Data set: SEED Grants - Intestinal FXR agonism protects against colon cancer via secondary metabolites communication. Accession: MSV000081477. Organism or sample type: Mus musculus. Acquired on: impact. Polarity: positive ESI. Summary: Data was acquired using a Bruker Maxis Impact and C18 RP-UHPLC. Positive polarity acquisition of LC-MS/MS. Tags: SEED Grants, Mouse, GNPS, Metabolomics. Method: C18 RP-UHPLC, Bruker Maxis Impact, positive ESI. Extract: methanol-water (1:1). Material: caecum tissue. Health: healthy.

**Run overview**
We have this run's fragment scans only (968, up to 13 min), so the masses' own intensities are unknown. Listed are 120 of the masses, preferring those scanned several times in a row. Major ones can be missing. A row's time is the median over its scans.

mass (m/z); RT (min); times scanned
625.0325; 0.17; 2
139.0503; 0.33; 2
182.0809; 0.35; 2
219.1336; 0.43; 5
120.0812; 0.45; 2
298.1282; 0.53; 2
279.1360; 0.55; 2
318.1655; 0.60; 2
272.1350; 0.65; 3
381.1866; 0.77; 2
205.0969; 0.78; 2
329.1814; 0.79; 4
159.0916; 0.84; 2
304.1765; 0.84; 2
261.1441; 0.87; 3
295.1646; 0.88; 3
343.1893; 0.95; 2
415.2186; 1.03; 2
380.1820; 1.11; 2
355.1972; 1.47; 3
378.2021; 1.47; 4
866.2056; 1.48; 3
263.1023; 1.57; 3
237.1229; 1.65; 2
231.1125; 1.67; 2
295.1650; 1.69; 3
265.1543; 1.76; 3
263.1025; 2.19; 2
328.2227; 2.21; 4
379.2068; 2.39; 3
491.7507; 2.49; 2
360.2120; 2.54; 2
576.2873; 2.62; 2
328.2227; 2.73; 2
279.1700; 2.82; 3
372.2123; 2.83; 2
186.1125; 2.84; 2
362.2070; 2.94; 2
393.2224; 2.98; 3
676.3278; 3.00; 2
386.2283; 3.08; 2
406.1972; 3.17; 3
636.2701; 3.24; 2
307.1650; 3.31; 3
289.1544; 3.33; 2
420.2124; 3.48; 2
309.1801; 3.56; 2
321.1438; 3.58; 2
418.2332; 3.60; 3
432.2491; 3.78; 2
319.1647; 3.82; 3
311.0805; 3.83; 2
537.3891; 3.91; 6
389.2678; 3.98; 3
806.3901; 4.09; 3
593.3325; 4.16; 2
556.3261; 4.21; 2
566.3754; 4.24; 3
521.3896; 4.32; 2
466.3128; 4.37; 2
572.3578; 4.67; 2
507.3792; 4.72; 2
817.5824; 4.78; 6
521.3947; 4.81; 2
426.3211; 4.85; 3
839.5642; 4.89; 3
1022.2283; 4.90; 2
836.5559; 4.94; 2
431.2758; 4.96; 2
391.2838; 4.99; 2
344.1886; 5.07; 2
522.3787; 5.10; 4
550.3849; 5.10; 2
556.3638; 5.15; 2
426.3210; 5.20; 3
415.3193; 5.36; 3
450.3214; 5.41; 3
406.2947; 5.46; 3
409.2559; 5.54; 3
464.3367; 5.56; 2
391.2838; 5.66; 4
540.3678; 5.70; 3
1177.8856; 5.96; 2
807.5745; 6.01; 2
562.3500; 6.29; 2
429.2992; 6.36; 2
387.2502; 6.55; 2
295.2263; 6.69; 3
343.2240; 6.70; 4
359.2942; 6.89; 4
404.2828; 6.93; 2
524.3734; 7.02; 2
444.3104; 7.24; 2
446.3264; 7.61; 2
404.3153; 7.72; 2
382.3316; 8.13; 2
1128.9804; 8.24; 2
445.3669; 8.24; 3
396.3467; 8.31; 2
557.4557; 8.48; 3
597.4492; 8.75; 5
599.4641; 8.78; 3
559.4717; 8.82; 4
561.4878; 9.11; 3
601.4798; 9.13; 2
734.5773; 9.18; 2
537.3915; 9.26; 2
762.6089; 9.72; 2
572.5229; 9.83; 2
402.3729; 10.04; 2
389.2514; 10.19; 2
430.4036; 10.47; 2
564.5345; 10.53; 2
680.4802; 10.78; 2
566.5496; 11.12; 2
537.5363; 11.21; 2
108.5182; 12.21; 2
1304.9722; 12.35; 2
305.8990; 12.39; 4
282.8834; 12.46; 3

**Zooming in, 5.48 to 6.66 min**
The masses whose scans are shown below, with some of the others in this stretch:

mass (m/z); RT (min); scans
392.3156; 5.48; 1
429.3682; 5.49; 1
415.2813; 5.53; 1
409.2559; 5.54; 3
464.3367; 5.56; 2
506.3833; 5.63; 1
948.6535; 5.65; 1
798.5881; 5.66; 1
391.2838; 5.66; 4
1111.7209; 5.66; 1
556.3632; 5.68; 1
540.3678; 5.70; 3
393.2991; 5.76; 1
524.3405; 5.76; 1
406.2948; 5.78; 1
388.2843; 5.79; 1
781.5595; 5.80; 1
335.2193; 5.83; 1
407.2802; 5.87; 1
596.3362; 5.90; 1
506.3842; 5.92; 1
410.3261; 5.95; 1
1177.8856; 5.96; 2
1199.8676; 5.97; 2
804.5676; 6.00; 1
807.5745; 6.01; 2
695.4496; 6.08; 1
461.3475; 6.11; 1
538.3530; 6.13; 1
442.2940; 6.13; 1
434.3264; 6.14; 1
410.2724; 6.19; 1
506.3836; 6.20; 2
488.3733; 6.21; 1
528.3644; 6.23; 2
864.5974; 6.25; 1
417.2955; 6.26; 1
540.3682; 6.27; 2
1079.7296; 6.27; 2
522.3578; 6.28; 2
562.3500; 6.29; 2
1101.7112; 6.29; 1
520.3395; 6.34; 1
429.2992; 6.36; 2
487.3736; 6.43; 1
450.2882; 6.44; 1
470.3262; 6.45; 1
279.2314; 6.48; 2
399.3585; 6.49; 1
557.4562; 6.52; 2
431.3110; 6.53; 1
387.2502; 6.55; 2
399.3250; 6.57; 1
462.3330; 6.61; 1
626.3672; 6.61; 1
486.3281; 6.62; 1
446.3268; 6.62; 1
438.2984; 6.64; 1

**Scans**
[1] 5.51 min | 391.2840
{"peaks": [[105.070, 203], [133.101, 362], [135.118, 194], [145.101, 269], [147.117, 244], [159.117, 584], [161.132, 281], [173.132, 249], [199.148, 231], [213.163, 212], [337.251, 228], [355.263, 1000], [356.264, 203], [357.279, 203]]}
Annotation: Likely formula C24H38O4 ([M+H]+, ion C24H39O4+). Class: Steroids and steroid derivatives.
Peak formulas, by exact mass:
- 355.263 C24H35O2+ (2 H2O lost)
- 337.251 C24H33O+ (3 H2O lost)
- 213.163 C16H21+
- 199.148 C15H19+
- 173.132 C13H17+
- 161.132 C12H17+
- 159.117 C12H15+
- 147.117 C11H15+
- 145.101 C11H13+
- 135.118 C10H15+
- 133.101 C10H13+
- 105.070 C8H9+
Structure candidates, most likely first:
- CC(CCC(=O)O)C1CCC2C3CC(=O)C4CC(O)CCC4(C)C3CCC12C as [M+H]+: 0.16
- 3beta,7beta-Dihydroxychol-5-en-24-oic Acid, CC(CCC(=O)O)C1CCC2C3C(O)C=C4CC(O)CCC4(C)C3CCC12C as [M+H]+: 0.06
- Muricholic acid, CC(CCC(=O)O)C1CCC2C3C(O)C(O)C4CC(O)CCC4(C)C3CCC12C as [M+H-H2O]+: 0.04
- 12alpha-hydroxy-3-oxo-5beta-cholan-24-oate, CC(CCC(=O)O)C1CCC2C3CCC4CC(=O)CCC4(C)C3CC(O)C12C as [M+H]+: 0.04
- something else: 0.70

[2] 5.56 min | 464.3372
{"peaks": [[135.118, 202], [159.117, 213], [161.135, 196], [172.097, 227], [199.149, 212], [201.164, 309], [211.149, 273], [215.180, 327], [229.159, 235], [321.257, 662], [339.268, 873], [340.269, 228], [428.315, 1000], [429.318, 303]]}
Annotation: [M+H]+ of C27H45NO5: Ala-DCA, CC(NC(=O)CCC(C)C1CCC2C3CCC4CC(O)CCC4(C)C3CC(O)C12C)C(=O)O, or an isomer much like it. Class: Steroids and steroid derivatives.
Peak formulas, by exact mass:
- 428.315 C27H42NO3+ (2 H2O lost)
- 339.268 C24H35O+
- 321.257 C24H33+
- 229.159 C16H21O+
- 215.180 C16H23+
- 211.149 C16H19+
- 201.164 C15H21+
- 199.149 C15H19+
- 172.097 C8H14NO3+
- 159.117 C12H15+
- 135.118 C10H15+
Structure candidates for C27H45NO5 [M+H]+, most likely first:
- Ala-DCA, CC(NC(=O)CCC(C)C1CCC2C3CCC4CC(O)CCC4(C)C3CC(O)C12C)C(=O)O: 0.17
- CC(CCC(=O)N(C)CC(=O)O)C1CCC2C3C(O)CC4CCCCC4(C)C3CC(O)C12C: 0.04
- CC(CCC(=O)N(C)CC(=O)O)C1CCC2C3CCC4CC(O)CCC4(C)C3CC(O)C12C: 0.03
- something else: 0.76

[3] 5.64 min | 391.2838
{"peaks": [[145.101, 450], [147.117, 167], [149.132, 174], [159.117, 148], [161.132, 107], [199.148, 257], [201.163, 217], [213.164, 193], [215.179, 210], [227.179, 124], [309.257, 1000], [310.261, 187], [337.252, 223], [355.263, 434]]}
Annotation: [M+H]+, C24H38O4, CC(CCC(=O)O)C1CCC2C3CCC4CC(O)CCC4(C)C3CC(=O)C12C, 12-Ketolithocholic acid [level 2].
Peak formulas, by exact mass:
- 355.263 C24H35O2+ (2 H2O lost)
- 337.252 C24H33O+ (3 H2O lost)
- 309.257 C23H33+
- 227.179 C17H23+
- 215.179 C16H23+
- 213.164 C16H21+
- 201.163 C15H21+
- 199.148 C15H19+
- 161.132 C12H17+
- 159.117 C12H15+
- 149.132 C11H17+
- 147.117 C11H15+
- 145.101 C11H13+

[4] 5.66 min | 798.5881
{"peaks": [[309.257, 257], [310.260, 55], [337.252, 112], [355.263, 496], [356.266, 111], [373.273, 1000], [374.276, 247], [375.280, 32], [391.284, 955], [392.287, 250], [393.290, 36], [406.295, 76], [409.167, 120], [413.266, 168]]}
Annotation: Comes out with scan 3, and the two masses fit one molecule, C24H38O4, as [M+H]+ there and [2M+NH4]+ here. So this ion is probably C48H80NO8+.
Peak formulas, by exact mass:
- 406.295 C24H40NO4+
- 391.284 C24H39O4+
- 373.273 C24H37O3+
- 355.263 C24H35O2+
- 337.252 C24H33O+
- 309.257 C23H33+

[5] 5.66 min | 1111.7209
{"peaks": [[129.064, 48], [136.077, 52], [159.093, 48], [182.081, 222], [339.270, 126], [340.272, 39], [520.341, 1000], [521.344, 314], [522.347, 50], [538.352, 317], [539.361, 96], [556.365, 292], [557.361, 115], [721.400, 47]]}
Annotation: The ion is C66H99N2O12+. Some main peaks are unassigned, so the spectrum may be mixed.

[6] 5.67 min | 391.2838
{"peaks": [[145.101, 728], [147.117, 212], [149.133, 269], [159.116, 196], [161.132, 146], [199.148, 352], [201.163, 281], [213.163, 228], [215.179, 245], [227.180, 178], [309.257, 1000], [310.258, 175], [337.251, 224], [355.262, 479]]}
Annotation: [M+H]+, C24H38O4, CC(CCC(=O)O)C1CCC2C3CCC4CC(O)CCC4(C)C3CC(=O)C12C, 12-Ketolithocholic acid [level 2] Regioisomers cannot be ruled out by MS2.
Peak formulas, by exact mass:
- 355.262 C24H35O2+ (2 H2O lost)
- 309.257 C23H33+
- 227.180 C17H23+
- 215.179 C16H23+
- 213.163 C16H21+
- 201.163 C15H21+
- 199.148 C15H19+
- 161.132 C12H17+
- 159.116 C12H15+
- 149.133 C11H17+
- 147.117 C11H15+
- 145.101 C11H13+

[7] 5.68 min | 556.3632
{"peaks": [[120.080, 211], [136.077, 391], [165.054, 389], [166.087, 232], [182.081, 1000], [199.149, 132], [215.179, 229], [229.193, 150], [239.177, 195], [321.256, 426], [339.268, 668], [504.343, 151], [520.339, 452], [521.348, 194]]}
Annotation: [M+H]+ of C33H49NO6: Tyr-DCA, CC(CCC(=O)NC(Cc1ccc(O)cc1)C(=O)O)C1CCC2C3CCC4CC(O)CCC4(C)C3CC(O)C12C, or an isomer much like it.
Peak formulas, by exact mass:
- 504.343 C30H48O6+•
- 339.268 C24H35O+
- 215.179 C16H23+
- 199.149 C15H19+
- 182.081 C9H12NO3+
- 165.054 C9H9O3+
- 120.080 C8H10N+
Structure candidates for C33H49NO6 [M+H]+, most likely first:
- Tyr-DCA, CC(CCC(=O)NC(Cc1ccc(O)cc1)C(=O)O)C1CCC2C3CCC4CC(O)CCC4(C)C3CC(O)C12C: 0.42
- Tyr-CDCA, CC(CCC(=O)NC(Cc1ccc(O)cc1)C(=O)O)C1CCC2C3C(O)CC4CC(O)CCC4(C)C3CCC12C: 0.08
- something else: 0.50

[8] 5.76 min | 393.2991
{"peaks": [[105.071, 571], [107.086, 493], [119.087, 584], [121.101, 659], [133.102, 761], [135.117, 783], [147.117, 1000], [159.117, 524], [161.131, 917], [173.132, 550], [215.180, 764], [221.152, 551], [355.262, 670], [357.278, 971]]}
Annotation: Tentatively Deoxycholic acid, CC(CCC(=O)O)C1CCC2C3CCC4CC(O)CCC4(C)C3CC(O)C12C or a related isomer (C24H40O4, [M+H]+). Class: Steroids and steroid derivatives.
Peak formulas, by exact mass:
- 357.278 C24H37O2+ (2 H2O lost)
- 215.180 C16H23+
- 173.132 C13H17+
- 159.117 C12H15+
- 147.117 C11H15+
- 135.117 C10H15+
- 133.102 C10H13+
- 121.101 C9H13+
- 107.086 C8H11+
- 105.071 C8H9+
Structure candidates for C24H40O4 [M+H]+, most likely first:
- Deoxycholic acid, CC(CCC(=O)O)C1CCC2C3CCC4CC(O)CCC4(C)C3CC(O)C12C: 0.35
- Hyodeoxycholic acid, CC(CCC(=O)O)C1CCC2C3CC(O)C4CC(O)CCC4(C)C3CCC12C: 0.11
- ChenoDeoxyCholic acid, CC(CCC(=O)O)C1CCC2C3C(O)CC4CC(O)CCC4(C)C3CCC12C: 0.11
- CC(CCC(=O)O)C1CCC2C3CCC4CC(O)CCC4(C)C3C(O)CC12C: 0.04
- something else: 0.39

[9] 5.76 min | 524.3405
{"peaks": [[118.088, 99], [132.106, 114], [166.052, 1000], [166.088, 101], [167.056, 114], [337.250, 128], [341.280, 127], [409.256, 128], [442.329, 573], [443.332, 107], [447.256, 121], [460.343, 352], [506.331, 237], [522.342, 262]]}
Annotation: The ion is C29H50NO5S+.
Peak formulas, by exact mass:
- 506.331 C29H48NO4S+ (H2O lost)
- 460.343 C28H46NO4+ (CH4OS lost)
- 447.256 C26H39O4S+
- 409.256 C27H37OS+
- 166.052 C5H12NO3S+

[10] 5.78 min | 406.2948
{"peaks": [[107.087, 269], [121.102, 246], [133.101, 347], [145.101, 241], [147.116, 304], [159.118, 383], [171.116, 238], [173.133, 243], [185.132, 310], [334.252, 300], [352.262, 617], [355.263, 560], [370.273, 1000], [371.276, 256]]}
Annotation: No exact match. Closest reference: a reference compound, CC(CCC(=O)O)C1CCC2C3C(O)C(C)C4CC(O)CCC4(C)C3CC(O)C12C ([M+H-H2O]+ 405.2999), shifted by +0.9952 (+N -CH). 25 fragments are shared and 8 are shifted. That gives C24H40NO4+. The formula is firmer than the structure.
Peak formulas, by exact mass:
- 370.273 C24H36NO2+ (2 H2O lost)
- 352.262 C24H34NO+ (3 H2O lost)
- 334.252 C24H32N+
- 185.132 C14H17+
- 173.133 C13H17+
- 171.116 C13H15+
- 159.118 C12H15+
- 147.116 C11H15+
- 145.101 C11H13+
- 133.101 C10H13+
- 121.102 C9H13+

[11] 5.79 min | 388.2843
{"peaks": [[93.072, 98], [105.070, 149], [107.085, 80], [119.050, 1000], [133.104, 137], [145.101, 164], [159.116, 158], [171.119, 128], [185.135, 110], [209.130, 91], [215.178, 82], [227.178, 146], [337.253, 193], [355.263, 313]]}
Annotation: The ion is C24H38NO3+.
Peak formulas, by exact mass:
- 159.116 C12H15+
- 145.101 C11H13+
- 119.050 C8H7O+
- 107.085 C8H11+
- 105.070 C8H9+

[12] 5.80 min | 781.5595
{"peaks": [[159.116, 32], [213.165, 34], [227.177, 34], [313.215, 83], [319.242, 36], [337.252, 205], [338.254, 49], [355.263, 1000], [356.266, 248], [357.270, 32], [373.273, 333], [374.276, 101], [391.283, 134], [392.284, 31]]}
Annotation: The ion is C48H77O8+.
Peak formulas, by exact mass:
- 391.283 C24H39O4+
- 373.273 C24H37O3+
- 355.263 C24H35O2+
- 337.252 C24H33O+
- 313.215 C21H29O2+

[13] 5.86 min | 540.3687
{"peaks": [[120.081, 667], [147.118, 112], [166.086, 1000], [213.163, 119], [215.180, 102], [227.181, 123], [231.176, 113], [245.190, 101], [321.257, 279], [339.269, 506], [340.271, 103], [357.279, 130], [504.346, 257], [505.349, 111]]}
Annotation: [M+H]+ of Phe-DCA (C33H49NO5); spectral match. CC(CCC(=O)NC(Cc1ccccc1)C(=O)O)C1CCC2C3CCC4CC(O)CCC4(C)C3CC(O)C12C Ambiguous: Phenylalanine conjugated chenodeoxycholic acid (CC(CCC(=O)NC(Cc1ccccc1)C(=O)O)C1CCC2C3C(O)CC4CC(O)CCC4(C)C3CCC12C) fits too.
Peak formulas, by exact mass:
- 504.346 C33H46NO3+ (2 H2O lost)
- 339.269 C24H35O+
- 321.257 C24H33+
- 215.180 C16H23+
- 166.086 C9H12NO2+
- 147.118 C11H15+
- 120.081 C8H10N+

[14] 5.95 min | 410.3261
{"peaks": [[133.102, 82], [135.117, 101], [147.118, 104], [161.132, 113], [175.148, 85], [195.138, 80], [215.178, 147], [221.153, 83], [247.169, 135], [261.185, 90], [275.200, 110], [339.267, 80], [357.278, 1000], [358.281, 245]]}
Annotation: [M+NH4]+ of C24H40O4. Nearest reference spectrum Deoxycholic acid, CC(CCC(=O)O)C1CCC2C3CCC4CC(O)CCC4(C)C3CC(O)C12C; the fit is partial, so an isomer is as likely. Ambiguous: ChenoDeoxyCholic acid (CC(CCC(=O)O)C1CCC2C3C(O)CC4CC(O)CCC4(C)C3CCC12C) fits too.
Peak formulas, by exact mass:
- 357.278 C24H37O2+ (2 H2O + NH3 lost)
- 339.267 C24H35O+
- 221.153 C14H21O2+
- 195.138 C12H19O2+
- 175.148 C13H19+
- 161.132 C12H17+
- 147.118 C11H15+
- 135.117 C10H15+
- 133.102 C10H13+

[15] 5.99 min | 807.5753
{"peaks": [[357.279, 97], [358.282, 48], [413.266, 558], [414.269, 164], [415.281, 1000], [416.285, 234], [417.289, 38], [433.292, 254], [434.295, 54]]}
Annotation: Comes out with scan 14, and together they fit one molecule, C24H40O4, as [M+NH4]+ there and [2M+Na]+ here. The ion is then C48H80NaO8+.
Peak formulas, by exact mass:
- 433.292 C24H42NaO5+
- 415.281 C24H40NaO4+
- 413.266 C24H38NaO4+
- 357.279 C24H37O2+

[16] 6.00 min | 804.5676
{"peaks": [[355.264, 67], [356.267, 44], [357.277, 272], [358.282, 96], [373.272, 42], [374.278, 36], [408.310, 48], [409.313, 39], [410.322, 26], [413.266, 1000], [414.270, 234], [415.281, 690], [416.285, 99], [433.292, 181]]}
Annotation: Tentative composition C39H82NO15+. The call may need more than this one scan.

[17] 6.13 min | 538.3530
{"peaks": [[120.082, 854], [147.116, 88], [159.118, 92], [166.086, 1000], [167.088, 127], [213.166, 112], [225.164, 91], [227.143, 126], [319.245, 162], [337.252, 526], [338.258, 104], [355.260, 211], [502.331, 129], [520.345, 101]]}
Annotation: Likely formula C33H47NO5 ([M+H]+, ion C33H48NO5+). A better scan would help confirm this.
Peak formulas, by exact mass:
- 502.331 C33H44NO3+ (2 H2O lost)
- 337.252 C24H33O+
- 227.143 C16H19O+
- 225.164 C17H21+
- 166.086 C9H12NO2+

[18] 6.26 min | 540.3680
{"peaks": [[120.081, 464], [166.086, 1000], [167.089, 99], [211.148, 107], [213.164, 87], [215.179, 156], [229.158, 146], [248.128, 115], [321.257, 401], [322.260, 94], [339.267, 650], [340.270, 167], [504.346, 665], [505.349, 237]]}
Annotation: The ion is C33H50NO5+. Class: Steroids and steroid derivatives.
Peak formulas, by exact mass:
- 504.346 C33H46NO3+ (2 H2O lost)
- 339.267 C24H35O+
- 321.257 C24H33+
- 248.128 C14H18NO3+
- 229.158 C16H21O+
- 215.179 C16H23+
- 213.164 C16H21+
- 211.148 C16H19+
- 166.086 C9H12NO2+
- 120.081 C8H10N+

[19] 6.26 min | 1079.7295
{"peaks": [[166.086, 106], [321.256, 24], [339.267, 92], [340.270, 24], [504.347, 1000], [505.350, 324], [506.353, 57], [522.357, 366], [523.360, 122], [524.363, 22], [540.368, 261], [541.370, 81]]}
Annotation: The ion is C66H99N2O10+.
Peak formulas, by exact mass:
- 504.347 C33H46NO3+
- 339.267 C24H35O+
- 166.086 C9H12NO2+

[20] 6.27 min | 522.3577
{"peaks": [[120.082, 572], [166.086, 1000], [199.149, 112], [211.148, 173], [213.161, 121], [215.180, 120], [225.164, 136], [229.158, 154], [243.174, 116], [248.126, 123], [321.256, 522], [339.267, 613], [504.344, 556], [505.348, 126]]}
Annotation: The ion is C33H48NO4+. Class: Steroids and steroid derivatives.
Peak formulas, by exact mass:
- 339.267 C24H35O+
- 243.174 C17H23O+
- 225.164 C17H21+
- 215.180 C16H23+
- 211.148 C16H19+
- 199.149 C15H19+
- 166.086 C9H12NO2+
- 120.082 C8H10N+

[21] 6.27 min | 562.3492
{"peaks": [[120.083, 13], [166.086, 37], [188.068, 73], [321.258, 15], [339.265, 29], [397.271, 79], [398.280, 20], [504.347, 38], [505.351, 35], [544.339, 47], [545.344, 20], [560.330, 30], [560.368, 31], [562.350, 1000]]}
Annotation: The ion is C33H49NNaO5+.
Peak formulas, by exact mass:
- 562.350 C33H49NNaO5+ (precursor)
- 544.339 C33H47NNaO4+ (H2O lost)
- 505.351 C31H48NNaO3+•
- 397.271 C24H38NaO3+
- 339.265 C22H36NaO+
- 321.258 C24H33+
- 188.068 C9H11NNaO2+
- 166.086 C9H12NO2+

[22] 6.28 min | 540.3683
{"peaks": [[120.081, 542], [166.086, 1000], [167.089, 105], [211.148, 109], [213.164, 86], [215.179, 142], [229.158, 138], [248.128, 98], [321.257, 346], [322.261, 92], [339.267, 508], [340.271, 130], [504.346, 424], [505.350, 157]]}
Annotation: C33H49NO5, seen as [M+H]+. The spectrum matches Phe-DCA, CC(CCC(=O)NC(Cc1ccccc1)C(=O)O)C1CCC2C3CCC4CC(O)CCC4(C)C3CC(O)C12C (MSI level 2). Could also be Phenylalanine conjugated chenodeoxycholic acid (CC(CCC(=O)NC(Cc1ccccc1)C(=O)O)C1CCC2C3C(O)CC4CC(O)CCC4(C)C3CCC12C).
Peak formulas, by exact mass:
- 504.346 C33H46NO3+ (2 H2O lost)
- 339.267 C24H35O+
- 321.257 C24H33+
- 248.128 C14H18NO3+
- 229.158 C16H21O+
- 215.179 C16H23+
- 213.164 C16H21+
- 211.148 C16H19+
- 166.086 C9H12NO2+
- 120.081 C8H10N+

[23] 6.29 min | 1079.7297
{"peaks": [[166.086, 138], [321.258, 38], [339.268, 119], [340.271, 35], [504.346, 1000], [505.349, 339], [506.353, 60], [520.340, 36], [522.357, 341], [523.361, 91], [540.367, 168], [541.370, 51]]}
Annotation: Elutes with scan 22, and together they fit one molecule, C33H49NO5, as [M+H]+ there and [2M+H]+ here. That would make the ion C66H99N2O10+.
Peak formulas, by exact mass:
- 504.346 C33H46NO3+
- 339.268 C24H35O+
- 166.086 C9H12NO2+

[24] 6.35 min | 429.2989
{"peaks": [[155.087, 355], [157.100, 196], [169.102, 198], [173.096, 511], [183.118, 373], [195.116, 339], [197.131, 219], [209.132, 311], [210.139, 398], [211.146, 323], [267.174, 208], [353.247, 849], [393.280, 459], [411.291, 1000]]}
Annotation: The ion is C27H41O4+.
Peak formulas, by exact mass:
- 411.291 C27H39O3+ (H2O lost)
- 393.280 C27H37O2+ (2 H2O lost)
- 353.247 C24H33O2+ (C3H8O2 lost)
- 267.174 C19H23O+
- 209.132 C16H17+
- 195.116 C15H15+
- 173.096 C12H13O+
- 169.102 C13H13+
- 157.100 C12H13+

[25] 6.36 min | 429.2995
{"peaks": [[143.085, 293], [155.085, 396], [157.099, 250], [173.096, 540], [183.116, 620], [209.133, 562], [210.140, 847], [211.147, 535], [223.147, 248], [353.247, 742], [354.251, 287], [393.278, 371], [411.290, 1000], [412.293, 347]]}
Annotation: The ion is C27H41O4+.
Peak formulas, by exact mass:
- 411.290 C27H39O3+ (H2O lost)
- 393.278 C27H37O2+ (2 H2O lost)
- 353.247 C24H33O2+ (C3H8O2 lost)
- 223.147 C17H19+
- 211.147 C16H19+
- 210.140 C16H18+•
- 209.133 C16H17+
- 183.116 C14H15+
- 173.096 C12H13O+
- 155.085 C12H11+
- 143.085 C11H11+

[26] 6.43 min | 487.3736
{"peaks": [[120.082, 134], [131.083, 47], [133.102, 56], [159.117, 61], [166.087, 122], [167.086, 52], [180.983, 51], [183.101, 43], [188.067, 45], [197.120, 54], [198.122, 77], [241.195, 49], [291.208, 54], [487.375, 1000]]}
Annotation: Small ions: 159.117 C12H15+, 133.102 C10H13+. No formula scored well. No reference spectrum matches.

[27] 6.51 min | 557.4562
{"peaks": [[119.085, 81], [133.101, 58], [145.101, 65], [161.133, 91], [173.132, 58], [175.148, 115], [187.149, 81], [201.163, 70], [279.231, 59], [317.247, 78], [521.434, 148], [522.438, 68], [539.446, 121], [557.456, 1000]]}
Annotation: Tentative composition C36H61O4+.
Peak formulas, by exact mass:
- 557.456 C36H61O4+ (precursor)
- 539.446 C36H59O3+ (H2O lost)
- 521.434 C36H57O2+ (2 H2O lost)
- 317.247 C21H33O2+
- 279.231 C18H31O2+
- 201.163 C15H21+
- 187.149 C14H19+
- 175.148 C13H19+
- 173.132 C13H17+
- 161.133 C12H17+
- 145.101 C11H13+
- 133.101 C10H13+
- 119.085 C9H11+

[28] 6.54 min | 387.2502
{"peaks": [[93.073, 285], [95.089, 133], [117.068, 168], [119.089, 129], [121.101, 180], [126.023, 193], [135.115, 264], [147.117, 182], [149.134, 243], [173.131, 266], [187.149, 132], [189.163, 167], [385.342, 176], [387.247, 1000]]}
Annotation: Small ions: 147.117 C11H15+, 121.101 C9H13+. No formula scored well. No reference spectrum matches.

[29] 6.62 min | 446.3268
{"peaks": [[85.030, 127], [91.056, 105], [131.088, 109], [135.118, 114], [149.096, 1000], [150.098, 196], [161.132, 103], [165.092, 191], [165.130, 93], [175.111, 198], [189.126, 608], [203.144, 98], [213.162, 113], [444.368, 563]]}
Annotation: The ion is C27H44NO4+.
Peak formulas, by exact mass:
- 189.126 C13H17O+
- 175.111 C12H15O+
- 161.132 C12H17+
- 149.096 C10H13O+

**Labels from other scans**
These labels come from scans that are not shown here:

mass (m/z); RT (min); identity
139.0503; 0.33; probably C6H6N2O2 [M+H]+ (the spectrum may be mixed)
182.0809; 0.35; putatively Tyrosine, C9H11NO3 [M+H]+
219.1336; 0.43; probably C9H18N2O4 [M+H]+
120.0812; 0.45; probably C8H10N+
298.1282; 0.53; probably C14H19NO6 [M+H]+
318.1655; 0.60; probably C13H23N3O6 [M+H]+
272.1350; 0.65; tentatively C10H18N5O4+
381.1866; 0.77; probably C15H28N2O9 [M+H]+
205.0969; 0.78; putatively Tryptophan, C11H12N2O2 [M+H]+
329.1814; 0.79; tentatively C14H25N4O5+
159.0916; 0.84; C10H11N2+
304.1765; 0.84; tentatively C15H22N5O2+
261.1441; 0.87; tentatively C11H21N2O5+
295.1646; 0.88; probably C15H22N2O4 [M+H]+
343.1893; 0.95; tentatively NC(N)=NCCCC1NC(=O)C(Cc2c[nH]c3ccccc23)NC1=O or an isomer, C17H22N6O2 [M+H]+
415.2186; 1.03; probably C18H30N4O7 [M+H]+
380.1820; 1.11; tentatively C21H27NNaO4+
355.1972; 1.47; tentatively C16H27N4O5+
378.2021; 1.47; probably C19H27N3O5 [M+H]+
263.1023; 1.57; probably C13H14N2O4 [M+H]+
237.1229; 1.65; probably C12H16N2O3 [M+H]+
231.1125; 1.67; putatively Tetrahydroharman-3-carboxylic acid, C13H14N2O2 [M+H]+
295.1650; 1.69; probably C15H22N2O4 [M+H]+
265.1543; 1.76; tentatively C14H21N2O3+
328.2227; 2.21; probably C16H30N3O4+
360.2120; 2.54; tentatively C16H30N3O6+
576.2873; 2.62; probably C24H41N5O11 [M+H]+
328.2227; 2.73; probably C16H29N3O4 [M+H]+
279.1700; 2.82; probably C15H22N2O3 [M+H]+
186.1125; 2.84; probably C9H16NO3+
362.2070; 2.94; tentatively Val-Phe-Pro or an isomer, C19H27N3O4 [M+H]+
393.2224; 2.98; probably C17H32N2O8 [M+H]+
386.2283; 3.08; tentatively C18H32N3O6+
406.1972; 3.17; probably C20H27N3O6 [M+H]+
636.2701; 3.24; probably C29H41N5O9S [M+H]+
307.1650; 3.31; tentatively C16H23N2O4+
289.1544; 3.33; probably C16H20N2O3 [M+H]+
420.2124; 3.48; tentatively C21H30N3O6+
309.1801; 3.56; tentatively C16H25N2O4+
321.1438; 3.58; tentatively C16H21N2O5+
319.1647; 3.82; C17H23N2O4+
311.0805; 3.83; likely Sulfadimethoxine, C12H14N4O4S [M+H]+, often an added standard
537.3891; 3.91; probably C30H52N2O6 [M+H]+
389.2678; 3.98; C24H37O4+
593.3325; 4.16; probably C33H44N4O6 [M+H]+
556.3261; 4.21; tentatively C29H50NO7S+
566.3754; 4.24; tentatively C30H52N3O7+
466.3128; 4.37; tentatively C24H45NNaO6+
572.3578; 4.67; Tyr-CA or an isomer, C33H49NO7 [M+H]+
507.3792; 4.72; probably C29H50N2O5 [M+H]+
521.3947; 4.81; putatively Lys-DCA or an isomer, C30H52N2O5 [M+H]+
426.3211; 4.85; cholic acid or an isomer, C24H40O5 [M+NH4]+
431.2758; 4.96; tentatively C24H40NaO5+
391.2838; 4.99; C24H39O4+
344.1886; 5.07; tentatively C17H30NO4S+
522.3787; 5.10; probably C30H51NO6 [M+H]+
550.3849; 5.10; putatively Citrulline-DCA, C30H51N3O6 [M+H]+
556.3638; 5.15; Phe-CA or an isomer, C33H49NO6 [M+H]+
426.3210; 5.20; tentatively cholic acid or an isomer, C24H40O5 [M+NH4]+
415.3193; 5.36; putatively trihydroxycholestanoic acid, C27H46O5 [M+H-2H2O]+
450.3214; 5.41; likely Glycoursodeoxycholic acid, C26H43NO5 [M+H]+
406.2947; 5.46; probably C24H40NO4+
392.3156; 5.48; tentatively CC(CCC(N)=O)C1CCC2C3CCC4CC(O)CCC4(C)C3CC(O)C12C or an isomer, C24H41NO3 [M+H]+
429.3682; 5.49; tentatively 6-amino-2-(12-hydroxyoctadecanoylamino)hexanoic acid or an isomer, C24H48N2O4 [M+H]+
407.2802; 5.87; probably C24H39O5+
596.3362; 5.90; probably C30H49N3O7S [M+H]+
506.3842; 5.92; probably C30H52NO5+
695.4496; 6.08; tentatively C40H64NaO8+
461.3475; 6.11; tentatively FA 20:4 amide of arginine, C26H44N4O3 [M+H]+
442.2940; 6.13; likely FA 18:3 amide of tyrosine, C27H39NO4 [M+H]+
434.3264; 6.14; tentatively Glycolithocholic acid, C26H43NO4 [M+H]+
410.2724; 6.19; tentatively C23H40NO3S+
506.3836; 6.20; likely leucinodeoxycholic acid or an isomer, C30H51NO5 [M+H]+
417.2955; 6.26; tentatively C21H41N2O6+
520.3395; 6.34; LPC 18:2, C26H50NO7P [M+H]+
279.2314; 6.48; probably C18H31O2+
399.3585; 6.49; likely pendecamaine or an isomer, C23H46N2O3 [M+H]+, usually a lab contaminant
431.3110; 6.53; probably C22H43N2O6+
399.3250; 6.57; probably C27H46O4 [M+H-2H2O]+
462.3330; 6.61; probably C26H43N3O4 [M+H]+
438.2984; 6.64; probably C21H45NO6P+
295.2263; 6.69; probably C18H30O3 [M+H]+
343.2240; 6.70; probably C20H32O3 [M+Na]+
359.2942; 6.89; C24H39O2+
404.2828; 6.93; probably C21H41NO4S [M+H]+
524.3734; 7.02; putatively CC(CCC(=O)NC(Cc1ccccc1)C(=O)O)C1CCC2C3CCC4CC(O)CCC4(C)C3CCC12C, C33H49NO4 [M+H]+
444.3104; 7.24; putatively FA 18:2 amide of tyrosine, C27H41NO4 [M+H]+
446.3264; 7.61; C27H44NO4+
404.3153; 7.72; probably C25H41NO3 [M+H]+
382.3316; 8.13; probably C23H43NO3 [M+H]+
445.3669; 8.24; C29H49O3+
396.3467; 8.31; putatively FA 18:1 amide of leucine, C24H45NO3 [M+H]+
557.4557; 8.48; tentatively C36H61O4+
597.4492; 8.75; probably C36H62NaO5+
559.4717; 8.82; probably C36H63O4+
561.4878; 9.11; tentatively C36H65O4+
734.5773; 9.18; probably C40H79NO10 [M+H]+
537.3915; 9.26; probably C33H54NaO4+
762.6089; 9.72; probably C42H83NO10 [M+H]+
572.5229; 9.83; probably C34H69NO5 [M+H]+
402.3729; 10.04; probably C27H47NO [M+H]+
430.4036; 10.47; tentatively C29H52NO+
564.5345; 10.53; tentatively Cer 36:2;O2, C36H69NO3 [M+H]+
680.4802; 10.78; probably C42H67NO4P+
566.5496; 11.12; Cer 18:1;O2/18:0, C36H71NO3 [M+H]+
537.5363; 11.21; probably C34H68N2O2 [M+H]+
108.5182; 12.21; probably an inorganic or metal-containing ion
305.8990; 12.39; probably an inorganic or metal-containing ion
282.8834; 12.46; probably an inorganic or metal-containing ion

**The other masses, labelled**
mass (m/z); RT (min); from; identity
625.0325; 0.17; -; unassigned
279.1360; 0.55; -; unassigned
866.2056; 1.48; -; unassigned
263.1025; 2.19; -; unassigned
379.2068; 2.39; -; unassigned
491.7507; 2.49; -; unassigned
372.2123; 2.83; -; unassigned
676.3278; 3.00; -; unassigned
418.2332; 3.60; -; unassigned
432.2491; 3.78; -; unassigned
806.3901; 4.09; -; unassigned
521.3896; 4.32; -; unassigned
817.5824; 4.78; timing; probably [2M+H]+ of the molecule that gives 426.3211 (cholic acid or an isomer)
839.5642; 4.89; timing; probably [2M+Na]+ of the molecule that gives 426.3211 (cholic acid or an isomer)
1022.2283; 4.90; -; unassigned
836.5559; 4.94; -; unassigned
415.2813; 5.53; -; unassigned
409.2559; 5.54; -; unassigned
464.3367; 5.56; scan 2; Ala-DCA or an isomer, C27H45NO5 [M+H]+
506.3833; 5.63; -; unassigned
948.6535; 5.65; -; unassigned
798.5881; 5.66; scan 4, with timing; probably [2M+NH4]+ of the molecule that gives 391.2838 (putatively 12-Ketolithocholic acid)
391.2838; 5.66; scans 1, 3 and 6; putatively 12-Ketolithocholic acid, C24H38O4 [M+H]+
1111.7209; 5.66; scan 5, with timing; probably [2M+H]+ of the molecule that gives 556.3632 (Tyr-DCA or an isomer)
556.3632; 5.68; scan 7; Tyr-DCA or an isomer, C33H49NO6 [M+H]+
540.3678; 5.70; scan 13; putatively Phe-DCA or an isomer, C33H49NO5 [M+H]+
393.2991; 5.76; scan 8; tentatively Deoxycholic acid or an isomer, C24H40O4 [M+H]+
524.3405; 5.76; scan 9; C29H50NO5S+
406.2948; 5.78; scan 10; C24H40NO4+
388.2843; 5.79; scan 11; C24H38NO3+
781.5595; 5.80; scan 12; C48H77O8+
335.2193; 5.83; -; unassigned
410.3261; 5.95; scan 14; tentatively Deoxycholic acid or an isomer, C24H40O4 [M+NH4]+
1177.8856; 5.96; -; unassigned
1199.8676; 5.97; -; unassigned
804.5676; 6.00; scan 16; tentatively C39H82NO15+
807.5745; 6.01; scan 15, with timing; probably [2M+Na]+ of the molecule that gives 410.3261 (tentatively Deoxycholic acid or an isomer)
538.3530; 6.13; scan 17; probably C33H47NO5 [M+H]+
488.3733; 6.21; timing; probably [M+H-H2O]+ of the molecule that gives 506.3836 (likely leucinodeoxycholic acid or an isomer)
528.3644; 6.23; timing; probably [M+Na]+ of the molecule that gives 506.3836 (likely leucinodeoxycholic acid or an isomer)
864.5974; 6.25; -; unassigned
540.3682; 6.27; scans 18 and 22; putatively Phe-DCA or an isomer, C33H49NO5 [M+H]+
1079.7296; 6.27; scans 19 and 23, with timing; probably [2M+H]+ of the molecule that gives 540.3682 (putatively Phe-DCA or an isomer)
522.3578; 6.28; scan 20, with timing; probably [M+H-H2O]+ of the molecule that gives 540.3682 (putatively Phe-DCA or an isomer)
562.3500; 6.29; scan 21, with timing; probably [M+Na]+ of the molecule that gives 540.3682 (putatively Phe-DCA or an isomer)
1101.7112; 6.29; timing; probably [2M+Na]+ of the molecule that gives 540.3682 (putatively Phe-DCA or an isomer)
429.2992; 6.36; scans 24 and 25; C27H41O4+
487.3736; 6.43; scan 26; unassigned
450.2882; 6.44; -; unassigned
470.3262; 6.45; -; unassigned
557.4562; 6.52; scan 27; tentatively C36H61O4+
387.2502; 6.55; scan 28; unassigned
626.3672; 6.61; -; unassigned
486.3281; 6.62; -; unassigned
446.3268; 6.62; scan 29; C27H44NO4+
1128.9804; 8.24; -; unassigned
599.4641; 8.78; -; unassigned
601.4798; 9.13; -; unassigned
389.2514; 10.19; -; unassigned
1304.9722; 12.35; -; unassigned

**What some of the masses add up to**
- At 4.85 min, 3 masses probably come from one molecule, cholic acid or an isomer (C24H40O5): 426.3211 [M+NH4]+, 817.5824 [2M+H]+ and 839.5642 [2M+Na]+.
- At 5.66 min, 2 masses probably come from one molecule, putatively 12-Ketolithocholic acid (C24H38O4): 391.2838 [M+H]+ and 798.5881 [2M+NH4]+.
- At 5.68 min, 2 masses probably come from one molecule, Tyr-DCA or an isomer (C33H49NO6): 556.3632 [M+H]+ and 1111.7209 [2M+H]+.
- At 5.95 min, 2 masses probably come from one molecule, tentatively Deoxycholic acid or an isomer (C24H40O4): 410.3261 [M+NH4]+ and 807.5745 [2M+Na]+.
- At 6.20 min, 3 masses probably come from one molecule, likely leucinodeoxycholic acid or an isomer (C30H51NO5): 506.3836 [M+H]+, 528.3644 [M+Na]+ and 488.3733 [M+H-H2O]+.
- At 6.27 min, 5 masses probably come from one molecule, putatively Phe-DCA or an isomer (C33H49NO5): 540.3682 [M+H]+, 562.3500 [M+Na]+, 522.3578 [M+H-H2O]+, 1079.7296 [2M+H]+ and 1101.7112 [2M+Na]+.